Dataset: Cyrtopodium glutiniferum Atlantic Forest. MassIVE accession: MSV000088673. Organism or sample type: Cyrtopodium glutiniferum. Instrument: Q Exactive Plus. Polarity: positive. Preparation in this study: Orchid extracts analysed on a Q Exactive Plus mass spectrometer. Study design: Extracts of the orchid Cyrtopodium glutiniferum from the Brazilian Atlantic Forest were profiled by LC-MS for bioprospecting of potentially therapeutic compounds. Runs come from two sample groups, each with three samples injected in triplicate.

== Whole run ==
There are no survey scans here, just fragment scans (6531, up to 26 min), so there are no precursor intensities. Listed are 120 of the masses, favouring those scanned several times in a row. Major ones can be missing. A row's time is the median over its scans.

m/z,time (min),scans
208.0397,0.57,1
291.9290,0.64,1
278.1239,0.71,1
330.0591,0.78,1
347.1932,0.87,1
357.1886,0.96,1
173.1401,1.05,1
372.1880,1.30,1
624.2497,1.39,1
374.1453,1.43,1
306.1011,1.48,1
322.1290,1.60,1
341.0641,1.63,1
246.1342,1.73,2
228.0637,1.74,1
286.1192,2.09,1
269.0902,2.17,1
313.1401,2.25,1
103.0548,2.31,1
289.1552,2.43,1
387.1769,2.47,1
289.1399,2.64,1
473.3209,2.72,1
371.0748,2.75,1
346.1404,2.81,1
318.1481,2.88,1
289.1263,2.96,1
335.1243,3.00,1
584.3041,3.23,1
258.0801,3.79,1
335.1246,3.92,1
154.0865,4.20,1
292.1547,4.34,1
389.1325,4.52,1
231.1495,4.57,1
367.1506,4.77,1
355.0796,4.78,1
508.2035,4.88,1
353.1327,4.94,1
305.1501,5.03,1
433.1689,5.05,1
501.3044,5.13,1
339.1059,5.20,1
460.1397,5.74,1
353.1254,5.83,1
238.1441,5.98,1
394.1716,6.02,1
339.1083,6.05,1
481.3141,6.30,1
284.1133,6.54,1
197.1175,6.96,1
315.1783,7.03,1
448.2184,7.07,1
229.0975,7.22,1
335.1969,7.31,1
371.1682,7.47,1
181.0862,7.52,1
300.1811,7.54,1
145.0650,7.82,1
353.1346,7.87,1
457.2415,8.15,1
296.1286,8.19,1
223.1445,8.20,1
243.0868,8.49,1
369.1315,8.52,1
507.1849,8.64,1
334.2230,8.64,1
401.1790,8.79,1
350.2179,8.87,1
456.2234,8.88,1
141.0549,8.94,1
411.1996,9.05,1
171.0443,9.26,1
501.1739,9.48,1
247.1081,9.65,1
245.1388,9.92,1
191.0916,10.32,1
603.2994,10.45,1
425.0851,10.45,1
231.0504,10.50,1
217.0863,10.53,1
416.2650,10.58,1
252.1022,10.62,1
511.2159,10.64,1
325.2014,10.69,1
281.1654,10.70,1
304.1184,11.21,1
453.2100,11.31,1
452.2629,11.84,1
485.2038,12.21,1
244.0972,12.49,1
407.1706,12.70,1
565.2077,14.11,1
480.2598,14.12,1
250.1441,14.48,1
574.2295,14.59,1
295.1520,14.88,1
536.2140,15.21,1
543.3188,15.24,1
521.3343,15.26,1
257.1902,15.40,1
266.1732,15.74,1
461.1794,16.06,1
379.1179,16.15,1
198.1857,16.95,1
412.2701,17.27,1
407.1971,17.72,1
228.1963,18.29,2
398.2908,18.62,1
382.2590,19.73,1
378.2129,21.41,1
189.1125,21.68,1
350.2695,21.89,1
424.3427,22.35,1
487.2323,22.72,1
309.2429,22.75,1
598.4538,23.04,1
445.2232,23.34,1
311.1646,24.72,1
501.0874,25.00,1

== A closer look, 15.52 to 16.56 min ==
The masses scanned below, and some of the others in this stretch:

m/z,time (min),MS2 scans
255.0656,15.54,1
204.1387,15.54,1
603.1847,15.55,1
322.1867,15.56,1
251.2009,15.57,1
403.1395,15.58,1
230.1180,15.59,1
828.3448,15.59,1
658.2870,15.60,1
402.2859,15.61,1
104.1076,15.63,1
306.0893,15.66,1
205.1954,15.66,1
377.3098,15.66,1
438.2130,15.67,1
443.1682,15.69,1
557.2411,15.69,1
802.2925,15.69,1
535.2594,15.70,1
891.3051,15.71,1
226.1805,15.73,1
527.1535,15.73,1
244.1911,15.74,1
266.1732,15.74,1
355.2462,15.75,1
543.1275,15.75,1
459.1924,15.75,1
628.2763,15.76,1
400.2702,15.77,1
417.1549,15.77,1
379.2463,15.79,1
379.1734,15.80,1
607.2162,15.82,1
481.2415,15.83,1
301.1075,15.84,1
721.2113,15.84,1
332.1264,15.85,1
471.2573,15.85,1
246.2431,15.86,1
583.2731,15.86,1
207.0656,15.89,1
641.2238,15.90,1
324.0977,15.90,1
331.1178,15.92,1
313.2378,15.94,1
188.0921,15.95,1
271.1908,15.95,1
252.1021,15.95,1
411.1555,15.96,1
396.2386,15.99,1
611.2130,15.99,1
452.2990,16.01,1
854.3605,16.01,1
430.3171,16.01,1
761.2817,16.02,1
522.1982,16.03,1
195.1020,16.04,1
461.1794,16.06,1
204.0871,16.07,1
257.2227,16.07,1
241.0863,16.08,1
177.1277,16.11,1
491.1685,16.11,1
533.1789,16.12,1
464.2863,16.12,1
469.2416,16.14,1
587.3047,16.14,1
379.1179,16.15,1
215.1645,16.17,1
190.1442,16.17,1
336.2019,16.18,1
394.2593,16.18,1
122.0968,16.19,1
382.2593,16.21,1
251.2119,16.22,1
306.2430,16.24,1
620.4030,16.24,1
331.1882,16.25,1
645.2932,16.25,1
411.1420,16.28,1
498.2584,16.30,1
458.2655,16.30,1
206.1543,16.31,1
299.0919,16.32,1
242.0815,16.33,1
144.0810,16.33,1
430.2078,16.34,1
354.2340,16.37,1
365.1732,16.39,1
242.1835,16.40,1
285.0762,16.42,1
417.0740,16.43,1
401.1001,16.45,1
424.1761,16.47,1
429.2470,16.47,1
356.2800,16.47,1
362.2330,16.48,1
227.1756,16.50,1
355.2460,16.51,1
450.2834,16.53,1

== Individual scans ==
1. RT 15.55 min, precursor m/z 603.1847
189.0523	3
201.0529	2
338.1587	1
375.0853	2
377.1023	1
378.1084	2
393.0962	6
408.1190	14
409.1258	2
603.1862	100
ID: Ion C31H32NaO11+, likely [M+Na]+ of C31H32O11; structure open. Likely class: 2-arylbenzofuran flavonoids.
Fragment ions:
- m/z 189.0523 C9H10NaO3+
- m/z 201.0529 C10H10NaO3+
- m/z 375.0853 C20H16NaO6+
- m/z 377.1023 C20H18NaO6+
- m/z 378.1084 C20H19NaO6+•
- m/z 393.0962 C20H18NaO7+
- m/z 408.1190 C21H21NaO7+•
- m/z 603.1862 C31H32NaO11+ (precursor)
Chance of each structure for C31H32O11 [M+Na]+:
- COc1cc(C(=O)C(CO)Oc2c(OC)cc(C3Oc4c(OC)cc(C=CC=O)cc4C3CO)cc2OC)ccc1O (in silico): 0.16
- something else: 0.84

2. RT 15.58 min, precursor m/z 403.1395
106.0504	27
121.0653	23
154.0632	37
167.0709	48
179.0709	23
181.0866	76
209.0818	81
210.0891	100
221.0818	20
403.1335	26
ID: Ion C21H23O8+, likely [M+H]+ of C21H22O8; structure open. Likely class: Organooxygen compounds.
Fragment ions:
- m/z 121.0653 C8H9O+
- m/z 154.0632 C8H10O3+•
- m/z 167.0709 C9H11O3+
- m/z 179.0709 C10H11O3+
- m/z 181.0866 C10H13O3+
- m/z 209.0818 C11H13O4+
- m/z 210.0891 C11H14O4+•
- m/z 221.0818 C12H13O4+

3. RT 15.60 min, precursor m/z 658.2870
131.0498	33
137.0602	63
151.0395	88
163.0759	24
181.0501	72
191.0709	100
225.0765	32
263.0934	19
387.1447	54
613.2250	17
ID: Ion C34H44NO12+, likely [M+NH4]+ of C34H40O12; structure open. Likely class: Furanoid lignans.
Fragment ions:
- m/z 131.0498 C9H7O+
- m/z 137.0602 C8H9O2+
- m/z 151.0395 C8H7O3+
- m/z 163.0759 C10H11O2+
- m/z 181.0501 C9H9O4+
- m/z 191.0709 C11H11O3+
- m/z 225.0765 C11H13O5+
- m/z 263.0934 C14H15O5+
- m/z 387.1447 C21H23O7+

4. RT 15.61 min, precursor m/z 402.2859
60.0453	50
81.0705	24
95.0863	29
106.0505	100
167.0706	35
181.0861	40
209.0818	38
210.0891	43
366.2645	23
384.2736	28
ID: Ion C21H40NO6+, likely [M+H]+ of C21H39NO6; structure open.
Fragment ions:
- m/z 60.0453 C2H6NO+
- m/z 81.0705 C6H9+
- m/z 95.0863 C7H11+
- m/z 106.0505 C3H8NO3+
- m/z 167.0706 C9H11O3+
- m/z 181.0861 C10H13O3+
- m/z 209.0818 C11H13O4+
- m/z 210.0891 C11H14O4+•

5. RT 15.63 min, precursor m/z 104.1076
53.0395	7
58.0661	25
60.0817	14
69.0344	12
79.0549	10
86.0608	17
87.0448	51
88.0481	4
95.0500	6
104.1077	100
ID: Ion formula C5H14NO+; adduct and structure open.

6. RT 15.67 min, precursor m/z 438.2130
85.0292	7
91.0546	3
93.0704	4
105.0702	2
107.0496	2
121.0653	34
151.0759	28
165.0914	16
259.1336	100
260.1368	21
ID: Ion C22H32NO8+, likely [M+NH4]+ of C22H28O8; structure open. Likely class: Stilbenes.
Fragment ions:
- m/z 85.0292 C4H5O2+
- m/z 93.0704 C7H9+
- m/z 121.0653 C8H9O+
- m/z 151.0759 C9H11O2+
- m/z 165.0914 C10H13O2+
- m/z 259.1336 C16H19O3+
Chance of each structure for C22H28O8 [M+NH4]+:
- COc1cc(CCc2cccc(OC3OC(CO)C(O)C(O)C3O)c2)cc(OC)c1 (in silico): 0.06
- COc1ccc(CCc2cccc(OC3OC(CO)C(O)C(O)C3O)c2)cc1OC: 0.06
- something else: 0.88

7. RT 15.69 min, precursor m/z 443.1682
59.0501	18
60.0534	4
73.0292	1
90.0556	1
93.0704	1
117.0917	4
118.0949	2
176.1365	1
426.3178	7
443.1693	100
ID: Appears at about the same time as scan 6, and the two masses fit one molecule, C22H28O8, as [M+NH4]+ there and [M+Na]+ here. So this ion is probably C22H28NaO8+.
Fragment ions:
- m/z 59.0501 C3H7O+
- m/z 73.0292 C3H5O2+
- m/z 93.0704 C7H9+
- m/z 117.0917 C6H13O2+
- m/z 443.1693 C22H28NaO8+ (precursor)

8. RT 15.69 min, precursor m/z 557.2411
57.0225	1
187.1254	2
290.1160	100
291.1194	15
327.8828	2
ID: Ion formula C34H34N2NaO4+; adduct and structure open. Another ion of the same compound would help confirm this.
Fragment ions:
- m/z 290.1160 C17H17NNaO2+

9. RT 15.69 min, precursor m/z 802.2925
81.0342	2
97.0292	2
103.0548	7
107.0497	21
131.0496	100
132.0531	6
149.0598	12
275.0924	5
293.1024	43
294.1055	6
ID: Ion C39H48NO17+, likely [M+NH4]+ of C39H44O17; structure open. Likely class: Organooxygen compounds.
Fragment ions:
- m/z 103.0548 C8H7+
- m/z 107.0497 C7H7O+
- m/z 131.0496 C9H7O+
- m/z 149.0598 C9H9O2+
- m/z 275.0924 C15H15O5+

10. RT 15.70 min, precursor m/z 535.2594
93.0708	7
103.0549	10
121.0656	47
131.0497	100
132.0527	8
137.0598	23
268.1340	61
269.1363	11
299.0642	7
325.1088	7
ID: Ion formula C34H35N2O4+; adduct and structure open.
Fragment ions:
- m/z 93.0708 C7H9+
- m/z 103.0549 C8H7+
- m/z 121.0656 C8H9O+
- m/z 131.0497 C9H7O+
- m/z 137.0598 C8H9O2+
- m/z 268.1340 C17H18NO2+

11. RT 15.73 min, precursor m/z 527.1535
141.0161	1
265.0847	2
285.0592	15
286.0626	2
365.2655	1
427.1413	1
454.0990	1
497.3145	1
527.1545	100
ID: Ion C25H28NaO11+, likely [M+Na]+ of C25H28O11; structure open. Likely class: Stilbenes.
Fragment ions:
- m/z 265.0847 C15H14NaO3+
- m/z 285.0592 C10H14NaO8+
- m/z 427.1413 C23H23O8+
- m/z 527.1545 C25H28NaO11+ (precursor)

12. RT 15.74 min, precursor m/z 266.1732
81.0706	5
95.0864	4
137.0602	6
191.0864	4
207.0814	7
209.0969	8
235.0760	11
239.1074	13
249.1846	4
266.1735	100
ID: Ion formula C13H25NNaO3+; adduct and structure open. Another ion of the same compound would help confirm this.

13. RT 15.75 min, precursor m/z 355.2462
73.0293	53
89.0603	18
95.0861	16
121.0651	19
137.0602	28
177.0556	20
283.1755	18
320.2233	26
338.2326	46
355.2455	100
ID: Ion C18H36NaO5+, likely [M+Na]+ of C18H36O5; structure open. Likely class: Fatty Acyls. Another ion of the same compound would help confirm this.
Fragment ions:
- m/z 73.0293 C3H5O2+
- m/z 95.0861 C7H11+
- m/z 121.0651 C8H9O+
- m/z 137.0602 C8H9O2+
- m/z 355.2455 C18H36NaO5+ (precursor)

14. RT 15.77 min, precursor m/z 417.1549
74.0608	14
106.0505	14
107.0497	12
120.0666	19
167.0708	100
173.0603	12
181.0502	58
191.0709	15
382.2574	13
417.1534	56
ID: Low-mass fragments fit 107.0497 C7H7O+, 106.0505 C3H8NO3+, 74.0608 C3H8NO+.

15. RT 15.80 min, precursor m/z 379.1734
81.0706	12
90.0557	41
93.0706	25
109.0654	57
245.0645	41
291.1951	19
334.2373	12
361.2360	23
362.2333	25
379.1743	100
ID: Ion C18H28NaO7+, likely [M+Na]+ of C18H28O7; structure open.
Fragment ions:
- m/z 81.0706 C6H9+
- m/z 93.0706 C7H9+
- m/z 109.0654 C7H9O+
- m/z 245.0645 C8H14NaO7+
- m/z 291.1951 C16H28NaO3+
- m/z 379.1743 C18H28NaO7+ (precursor)

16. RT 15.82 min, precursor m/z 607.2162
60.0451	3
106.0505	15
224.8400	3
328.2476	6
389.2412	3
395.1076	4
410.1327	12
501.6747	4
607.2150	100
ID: Ion formula C31H36NaO11+; adduct and structure open. A better scan would help confirm this.

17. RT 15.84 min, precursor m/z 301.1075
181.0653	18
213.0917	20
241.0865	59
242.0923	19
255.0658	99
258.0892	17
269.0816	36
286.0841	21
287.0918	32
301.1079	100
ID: Ion formula C17H17O5+; adduct and structure open.
Fragment ions:
- m/z 181.0653 C13H9O+
- m/z 213.0917 C14H13O2+
- m/z 241.0865 C15H13O3+
- m/z 255.0658 C15H11O4+
- m/z 258.0892 C15H14O4+•
- m/z 269.0816 C16H13O4+
- m/z 286.0841 C16H14O5+•
- m/z 301.1079 C17H17O5+ (precursor)

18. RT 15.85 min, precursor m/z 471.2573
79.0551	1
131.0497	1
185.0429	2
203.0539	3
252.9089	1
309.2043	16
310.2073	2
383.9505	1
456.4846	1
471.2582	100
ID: Ion C22H40NaO9+, likely [M+Na]+ of C22H40O9; structure open.
Fragment ions:
- m/z 79.0551 C6H7+
- m/z 131.0497 C9H7O+
- m/z 185.0429 C6H10NaO5+
- m/z 203.0539 C6H12NaO6+
- m/z 309.2043 C16H30NaO4+
- m/z 471.2582 C22H40NaO9+ (precursor)

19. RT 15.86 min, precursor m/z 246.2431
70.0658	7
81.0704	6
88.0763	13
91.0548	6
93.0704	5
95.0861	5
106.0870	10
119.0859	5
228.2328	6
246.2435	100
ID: Tentative composition C14H32NO2+.
Fragment ions:
- m/z 70.0658 C4H8N+
- m/z 81.0704 C6H9+
- m/z 88.0763 C4H10NO+
- m/z 93.0704 C7H9+
- m/z 95.0861 C7H11+
- m/z 106.0870 C4H12NO2+
- m/z 228.2328 C14H30NO+
- m/z 246.2435 C14H32NO2+ (precursor)

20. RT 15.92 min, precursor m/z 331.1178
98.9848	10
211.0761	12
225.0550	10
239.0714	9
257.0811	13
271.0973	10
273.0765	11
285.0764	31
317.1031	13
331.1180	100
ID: Ion formula C18H19O6+; adduct and structure open.
Fragment ions:
- m/z 211.0761 C14H11O2+
- m/z 225.0550 C14H9O3+
- m/z 239.0714 C15H11O3+
- m/z 271.0973 C16H15O4+
- m/z 273.0765 C15H13O5+
- m/z 285.0764 C16H13O5+
- m/z 317.1031 C17H17O6+
- m/z 331.1180 C18H19O6+ (precursor)

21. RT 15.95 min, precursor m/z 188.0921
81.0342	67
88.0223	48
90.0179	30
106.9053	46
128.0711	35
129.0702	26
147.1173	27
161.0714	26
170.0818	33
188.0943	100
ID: Precursor loses H2O to 170.0818, C2H4O2 to 128.0711. Low-mass fragments fit 170.0818 C8H12NO3+, 128.0711 C6H10NO2+, 81.0342 C5H5O+.

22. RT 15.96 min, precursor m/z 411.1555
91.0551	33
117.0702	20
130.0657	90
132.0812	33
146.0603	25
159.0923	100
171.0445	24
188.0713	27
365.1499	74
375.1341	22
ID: Ion C22H23N2O6+, likely [M+H]+ of C22H22N2O6; structure open. Likely class: Carboxylic acids and derivatives.
Fragment ions:
- m/z 91.0551 C7H7+
- m/z 117.0702 C9H9+
- m/z 130.0657 C9H8N+
- m/z 132.0812 C9H10N+
- m/z 146.0603 C9H8NO+
- m/z 159.0923 C10H11N2+
- m/z 171.0445 C11H7O2+
- m/z 188.0713 C11H10NO2+
Chance of each structure for C22H22N2O6 [M+H]+:
- O=C(O)C(Cc1c[nH]c2ccccc12)NC(=O)C(Cc1ccccc1)C(O)C(=O)O (in silico): 0.10
- something else: 0.90

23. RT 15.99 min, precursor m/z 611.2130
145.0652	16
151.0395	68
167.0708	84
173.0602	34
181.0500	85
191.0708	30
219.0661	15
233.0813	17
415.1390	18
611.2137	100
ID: Ion formula C32H35O12+; adduct and structure open. Likely class: Furanoid lignans.
Fragment ions:
- m/z 145.0652 C10H9O+
- m/z 151.0395 C8H7O3+
- m/z 167.0708 C9H11O3+
- m/z 173.0602 C11H9O2+
- m/z 181.0500 C9H9O4+
- m/z 191.0708 C11H11O3+
- m/z 219.0661 C12H11O4+
- m/z 233.0813 C13H13O4+
- m/z 611.2137 C32H35O12+ (precursor)

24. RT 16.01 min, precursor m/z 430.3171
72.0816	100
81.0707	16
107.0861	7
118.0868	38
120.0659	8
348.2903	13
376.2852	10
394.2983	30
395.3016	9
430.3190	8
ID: Ion C23H44NO6+, likely [M+H]+ of C23H43NO6; structure open. Likely class: Carboxylic acids and derivatives.
Fragment ions:
- m/z 72.0816 C4H10N+
- m/z 81.0707 C6H9+
- m/z 107.0861 C8H11+
- m/z 118.0868 C5H12NO2+
- m/z 120.0659 C4H10NO3+
- m/z 394.2983 C23H40NO4+
- m/z 430.3190 C23H44NO6+ (precursor)

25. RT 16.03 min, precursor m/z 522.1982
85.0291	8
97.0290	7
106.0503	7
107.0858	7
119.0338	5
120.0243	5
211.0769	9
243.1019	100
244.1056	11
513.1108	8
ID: Ion formula C25H32NO11+; adduct and structure open.
Fragment ions:
- m/z 85.0291 C4H5O2+
- m/z 97.0290 C5H5O2+
- m/z 106.0503 C3H8NO3+
- m/z 107.0858 C8H11+
- m/z 119.0338 C4H7O4+
- m/z 211.0769 C14H11O2+
- m/z 243.1019 C15H15O3+

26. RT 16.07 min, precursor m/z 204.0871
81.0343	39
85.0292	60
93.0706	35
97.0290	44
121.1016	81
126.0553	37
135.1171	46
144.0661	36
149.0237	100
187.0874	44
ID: Tentative composition C8H14NO5+.
Fragment ions:
- m/z 81.0343 C5H5O+
- m/z 85.0292 C4H5O2+
- m/z 93.0706 C7H9+
- m/z 97.0290 C5H5O2+
- m/z 126.0553 C6H8NO2+
- m/z 144.0661 C6H10NO3+
Chance of each structure for C8H15NO6 [M+H-H2O]+:
- N-Acetyl-glucopyranosylamine, CC(=O)NC1OC(CO)C(O)C(O)C1O: 0.21
- something else: 0.79

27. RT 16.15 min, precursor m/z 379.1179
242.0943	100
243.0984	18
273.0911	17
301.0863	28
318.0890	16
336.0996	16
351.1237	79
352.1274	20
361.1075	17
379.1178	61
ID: Ion C22H19O6+, likely [M+H]+ of C22H18O6; structure open.
Fragment ions:
- m/z 242.0943 C15H14O3+•
- m/z 351.1237 C21H19O5+
- m/z 379.1178 C22H19O6+ (precursor)

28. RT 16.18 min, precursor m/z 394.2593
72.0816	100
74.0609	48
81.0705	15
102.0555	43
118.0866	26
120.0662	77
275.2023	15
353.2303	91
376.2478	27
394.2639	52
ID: Low-mass fragments fit 120.0662 C4H10NO3+, 118.0866 C5H12NO2+, 102.0555 C4H8NO2+, 81.0705 C6H9+, 72.0816 C4H10N+.

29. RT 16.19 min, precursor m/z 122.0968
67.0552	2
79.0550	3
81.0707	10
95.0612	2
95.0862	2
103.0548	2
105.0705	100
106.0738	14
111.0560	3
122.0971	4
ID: Ion formula C8H12N+; adduct and structure open.
Fragment ions:
- m/z 81.0707 C6H9+
- m/z 105.0705 C8H9+
- m/z 122.0971 C8H12N+ (precursor)

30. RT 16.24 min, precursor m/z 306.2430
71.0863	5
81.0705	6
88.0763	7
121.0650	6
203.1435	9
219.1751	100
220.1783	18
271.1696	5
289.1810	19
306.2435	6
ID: Tentative composition C19H32NO2+.
Fragment ions:
- m/z 71.0863 C5H11+
- m/z 81.0705 C6H9+
- m/z 88.0763 C4H10NO+
- m/z 121.0650 C8H9O+
- m/z 203.1435 C14H19O+
- m/z 219.1751 C15H23O+
- m/z 306.2435 C19H32NO2+ (precursor)

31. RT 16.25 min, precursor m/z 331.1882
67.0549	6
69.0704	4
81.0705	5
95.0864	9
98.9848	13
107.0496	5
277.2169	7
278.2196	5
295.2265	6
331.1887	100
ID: Ion formula C18H28NaO4+; adduct and structure open. Another ion of the same compound would help confirm this.
Fragment ions:
- m/z 67.0549 C5H7+
- m/z 69.0704 C5H9+
- m/z 81.0705 C6H9+
- m/z 95.0864 C7H11+
- m/z 107.0496 C7H7O+
- m/z 331.1887 C18H28NaO4+ (precursor)

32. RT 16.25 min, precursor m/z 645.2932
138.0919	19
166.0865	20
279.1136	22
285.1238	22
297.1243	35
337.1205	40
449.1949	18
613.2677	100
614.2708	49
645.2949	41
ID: Ion C35H41N4O8+, likely [M+H]+ of C35H40N4O8; structure open. Likely class: Tetrapyrroles and derivatives.
Fragment ions:
- m/z 138.0919 C8H12NO+
- m/z 166.0865 C9H12NO2+
- m/z 279.1136 C17H15N2O2+
- m/z 285.1238 C16H17N2O3+
- m/z 297.1243 C17H17N2O3+
- m/z 337.1205 C19H17N2O4+
- m/z 449.1949 C22H29N2O8+
- m/z 613.2677 C34H37N4O7+
- m/z 645.2949 C35H41N4O8+ (precursor)

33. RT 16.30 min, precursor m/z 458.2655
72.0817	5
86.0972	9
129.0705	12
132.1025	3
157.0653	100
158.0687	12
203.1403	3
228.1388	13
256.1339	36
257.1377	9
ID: Ion C25H36N3O5+, likely [M+H]+ of C25H35N3O5; structure open.
Fragment ions:
- m/z 72.0817 C4H10N+
- m/z 86.0972 C5H12N+
- m/z 129.0705 C10H9+
- m/z 157.0653 C11H9O+
- m/z 228.1388 C15H18NO+
- m/z 256.1339 C16H18NO2+

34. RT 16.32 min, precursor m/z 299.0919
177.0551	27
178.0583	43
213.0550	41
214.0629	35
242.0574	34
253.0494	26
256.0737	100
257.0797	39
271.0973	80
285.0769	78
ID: Ion formula C17H15O5+; adduct and structure open.
Fragment ions:
- m/z 177.0551 C10H9O3+
- m/z 213.0550 C13H9O3+
- m/z 214.0629 C13H10O3+•
- m/z 256.0737 C15H12O4+•
- m/z 271.0973 C16H15O4+
- m/z 285.0769 C16H13O5+

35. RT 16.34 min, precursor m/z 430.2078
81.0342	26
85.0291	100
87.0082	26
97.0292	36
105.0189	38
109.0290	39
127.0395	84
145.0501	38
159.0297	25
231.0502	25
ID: Ion C20H32NO9+, likely [M+NH4]+ of C20H28O9; structure open.
Fragment ions:
- m/z 81.0342 C5H5O+
- m/z 85.0291 C4H5O2+
- m/z 87.0082 C3H3O3+
- m/z 97.0292 C5H5O2+
- m/z 105.0189 C3H5O4+
- m/z 109.0290 C6H5O2+
- m/z 127.0395 C6H7O3+
- m/z 145.0501 C6H9O4+
- m/z 159.0297 C6H7O5+
- m/z 231.0502 C9H11O7+

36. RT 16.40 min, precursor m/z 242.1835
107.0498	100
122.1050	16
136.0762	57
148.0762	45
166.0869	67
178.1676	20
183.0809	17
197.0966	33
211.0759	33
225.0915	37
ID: Precursor loses CH2O2 + H2O to 178.1676.

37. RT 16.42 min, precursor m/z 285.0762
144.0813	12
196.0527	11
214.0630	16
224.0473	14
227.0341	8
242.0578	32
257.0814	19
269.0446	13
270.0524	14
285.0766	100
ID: Ion C16H13O5+, likely [M+H]+ of C16H12O5; structure open.
Fragment ions:
- m/z 196.0527 C13H8O2+•
- m/z 214.0630 C13H10O3+•
- m/z 224.0473 C14H8O3+•
- m/z 227.0341 C13H7O4+
- m/z 242.0578 C14H10O4+•
- m/z 257.0814 C15H13O4+
- m/z 285.0766 C16H13O5+ (precursor)

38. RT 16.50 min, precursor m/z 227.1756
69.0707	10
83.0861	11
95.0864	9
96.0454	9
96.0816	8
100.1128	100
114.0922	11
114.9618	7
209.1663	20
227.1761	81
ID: Ion formula C12H23N2O2+; adduct and structure open. A better scan would help confirm this.
Fragment ions:
- m/z 69.0707 C5H9+
- m/z 83.0861 C6H11+
- m/z 95.0864 C7H11+
- m/z 96.0454 C5H6NO+
- m/z 96.0816 C6H10N+
- m/z 100.1128 C6H14N+
- m/z 114.0922 C6H12NO+
- m/z 209.1663 C12H21N2O+
- m/z 227.1761 C12H23N2O2+ (precursor)

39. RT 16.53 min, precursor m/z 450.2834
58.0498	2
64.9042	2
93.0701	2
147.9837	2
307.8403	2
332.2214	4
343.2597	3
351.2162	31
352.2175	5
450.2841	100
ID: Low-mass fragments fit 93.0701 C7H9+.

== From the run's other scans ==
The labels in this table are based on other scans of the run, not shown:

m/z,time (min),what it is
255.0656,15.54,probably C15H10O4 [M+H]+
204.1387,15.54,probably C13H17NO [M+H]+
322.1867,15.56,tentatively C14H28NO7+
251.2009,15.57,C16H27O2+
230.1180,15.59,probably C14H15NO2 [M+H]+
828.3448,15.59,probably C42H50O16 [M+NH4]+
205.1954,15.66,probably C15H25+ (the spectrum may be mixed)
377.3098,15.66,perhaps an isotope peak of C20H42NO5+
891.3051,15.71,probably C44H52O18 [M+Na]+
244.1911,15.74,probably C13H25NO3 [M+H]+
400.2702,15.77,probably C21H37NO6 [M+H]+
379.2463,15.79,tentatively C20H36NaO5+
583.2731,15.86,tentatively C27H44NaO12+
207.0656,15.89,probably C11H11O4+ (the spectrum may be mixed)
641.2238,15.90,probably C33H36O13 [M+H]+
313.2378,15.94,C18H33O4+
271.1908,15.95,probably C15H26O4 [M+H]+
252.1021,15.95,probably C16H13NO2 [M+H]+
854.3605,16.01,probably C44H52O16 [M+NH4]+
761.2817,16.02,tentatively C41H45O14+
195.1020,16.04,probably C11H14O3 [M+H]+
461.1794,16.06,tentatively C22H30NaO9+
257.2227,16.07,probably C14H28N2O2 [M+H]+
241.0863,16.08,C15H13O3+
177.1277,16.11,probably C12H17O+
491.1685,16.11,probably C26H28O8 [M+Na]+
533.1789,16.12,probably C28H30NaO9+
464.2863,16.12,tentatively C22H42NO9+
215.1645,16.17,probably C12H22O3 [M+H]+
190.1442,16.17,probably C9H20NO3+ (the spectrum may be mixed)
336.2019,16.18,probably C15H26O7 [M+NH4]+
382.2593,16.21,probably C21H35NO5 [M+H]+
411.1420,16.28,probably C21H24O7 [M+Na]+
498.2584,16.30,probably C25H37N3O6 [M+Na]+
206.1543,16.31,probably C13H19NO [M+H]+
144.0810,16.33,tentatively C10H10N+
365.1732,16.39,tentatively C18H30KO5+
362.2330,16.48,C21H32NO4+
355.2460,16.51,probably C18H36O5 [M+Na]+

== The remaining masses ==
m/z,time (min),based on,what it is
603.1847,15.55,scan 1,probably C31H32O11 [M+Na]+
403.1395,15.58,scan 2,probably C21H22O8 [M+H]+
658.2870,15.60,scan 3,probably C34H40O12 [M+NH4]+
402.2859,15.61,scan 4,probably C21H39NO6 [M+H]+
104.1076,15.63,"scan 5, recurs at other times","probably C5H14NO+ (perhaps background, or a peak's tail)"
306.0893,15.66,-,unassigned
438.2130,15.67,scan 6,probably C22H28O8 [M+NH4]+
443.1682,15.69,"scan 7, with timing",probably [M+Na]+ of the molecule that gives 438.2130 (C22H28O8)
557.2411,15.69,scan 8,probably C34H34N2NaO4+
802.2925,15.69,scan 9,probably C39H44O17 [M+NH4]+
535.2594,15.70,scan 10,C34H35N2O4+
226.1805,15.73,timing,probably [M+H-H2O]+ of the molecule that gives 244.1911 (C13H25NO3)
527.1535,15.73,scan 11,probably C25H28O11 [M+Na]+
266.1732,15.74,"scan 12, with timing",probably [M+Na]+ of the molecule that gives 244.1911 (C13H25NO3)
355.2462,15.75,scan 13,probably C18H36O5 [M+Na]+
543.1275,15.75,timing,probably [M+K]+ of the molecule that gives 527.1535 (C25H28O11)
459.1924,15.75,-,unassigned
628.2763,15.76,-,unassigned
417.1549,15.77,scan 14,unassigned
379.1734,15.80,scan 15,probably C18H28O7 [M+Na]+
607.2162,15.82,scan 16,probably C31H36NaO11+
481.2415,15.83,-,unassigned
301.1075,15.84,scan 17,C17H17O5+
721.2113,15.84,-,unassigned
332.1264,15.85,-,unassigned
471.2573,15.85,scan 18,probably C22H40O9 [M+Na]+
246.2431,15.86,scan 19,tentatively C14H32NO2+
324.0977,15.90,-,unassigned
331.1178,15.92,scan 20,C18H19O6+
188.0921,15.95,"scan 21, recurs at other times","unassigned (perhaps background, or a peak's tail)"
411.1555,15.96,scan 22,probably C22H22N2O6 [M+H]+
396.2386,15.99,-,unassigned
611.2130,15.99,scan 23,C32H35O12+
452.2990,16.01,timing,probably [M+Na]+ of the molecule that gives 430.3171 (C23H43NO6)
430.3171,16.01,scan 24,probably C23H43NO6 [M+H]+
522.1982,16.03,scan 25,C25H32NO11+
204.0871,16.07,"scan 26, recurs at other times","tentatively C8H14NO5+ (perhaps background, or a peak's tail)"
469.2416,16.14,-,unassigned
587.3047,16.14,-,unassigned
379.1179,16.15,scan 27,probably C22H18O6 [M+H]+
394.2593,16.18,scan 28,unassigned
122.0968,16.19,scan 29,C8H12N+
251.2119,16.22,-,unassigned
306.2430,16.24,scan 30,tentatively C19H32NO2+
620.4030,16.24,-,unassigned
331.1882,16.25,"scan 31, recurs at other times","probably C18H28NaO4+ (perhaps background, or a peak's tail)"
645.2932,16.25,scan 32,probably C35H40N4O8 [M+H]+
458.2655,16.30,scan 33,probably C25H35N3O5 [M+H]+
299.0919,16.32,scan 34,C17H15O5+
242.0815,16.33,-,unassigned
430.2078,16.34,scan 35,probably C20H28O9 [M+NH4]+
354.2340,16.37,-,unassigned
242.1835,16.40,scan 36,unassigned
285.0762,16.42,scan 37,probably C16H12O5 [M+H]+
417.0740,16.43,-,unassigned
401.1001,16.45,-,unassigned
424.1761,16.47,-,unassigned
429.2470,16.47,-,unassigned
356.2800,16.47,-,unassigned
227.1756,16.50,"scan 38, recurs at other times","probably C12H23N2O2+ (perhaps background, or a peak's tail)"
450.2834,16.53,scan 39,unassigned

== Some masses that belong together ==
- At 15.67 min, 2 masses probably come from one molecule, C22H28O8: 438.2130 [M+NH4]+ and 443.1682 [M+Na]+.
- At 15.73 min, 2 masses probably come from one molecule, C25H28O11: 527.1535 [M+Na]+ and 543.1275 [M+K]+.
- At 15.74 min, 3 masses probably come from one molecule, C13H25NO3: 244.1911 [M+H]+, 266.1732 [M+Na]+ and 226.1805 [M+H-H2O]+.
- At 16.01 min, 2 masses probably come from one molecule, C23H43NO6: 430.3171 [M+H]+ and 452.2990 [M+Na]+.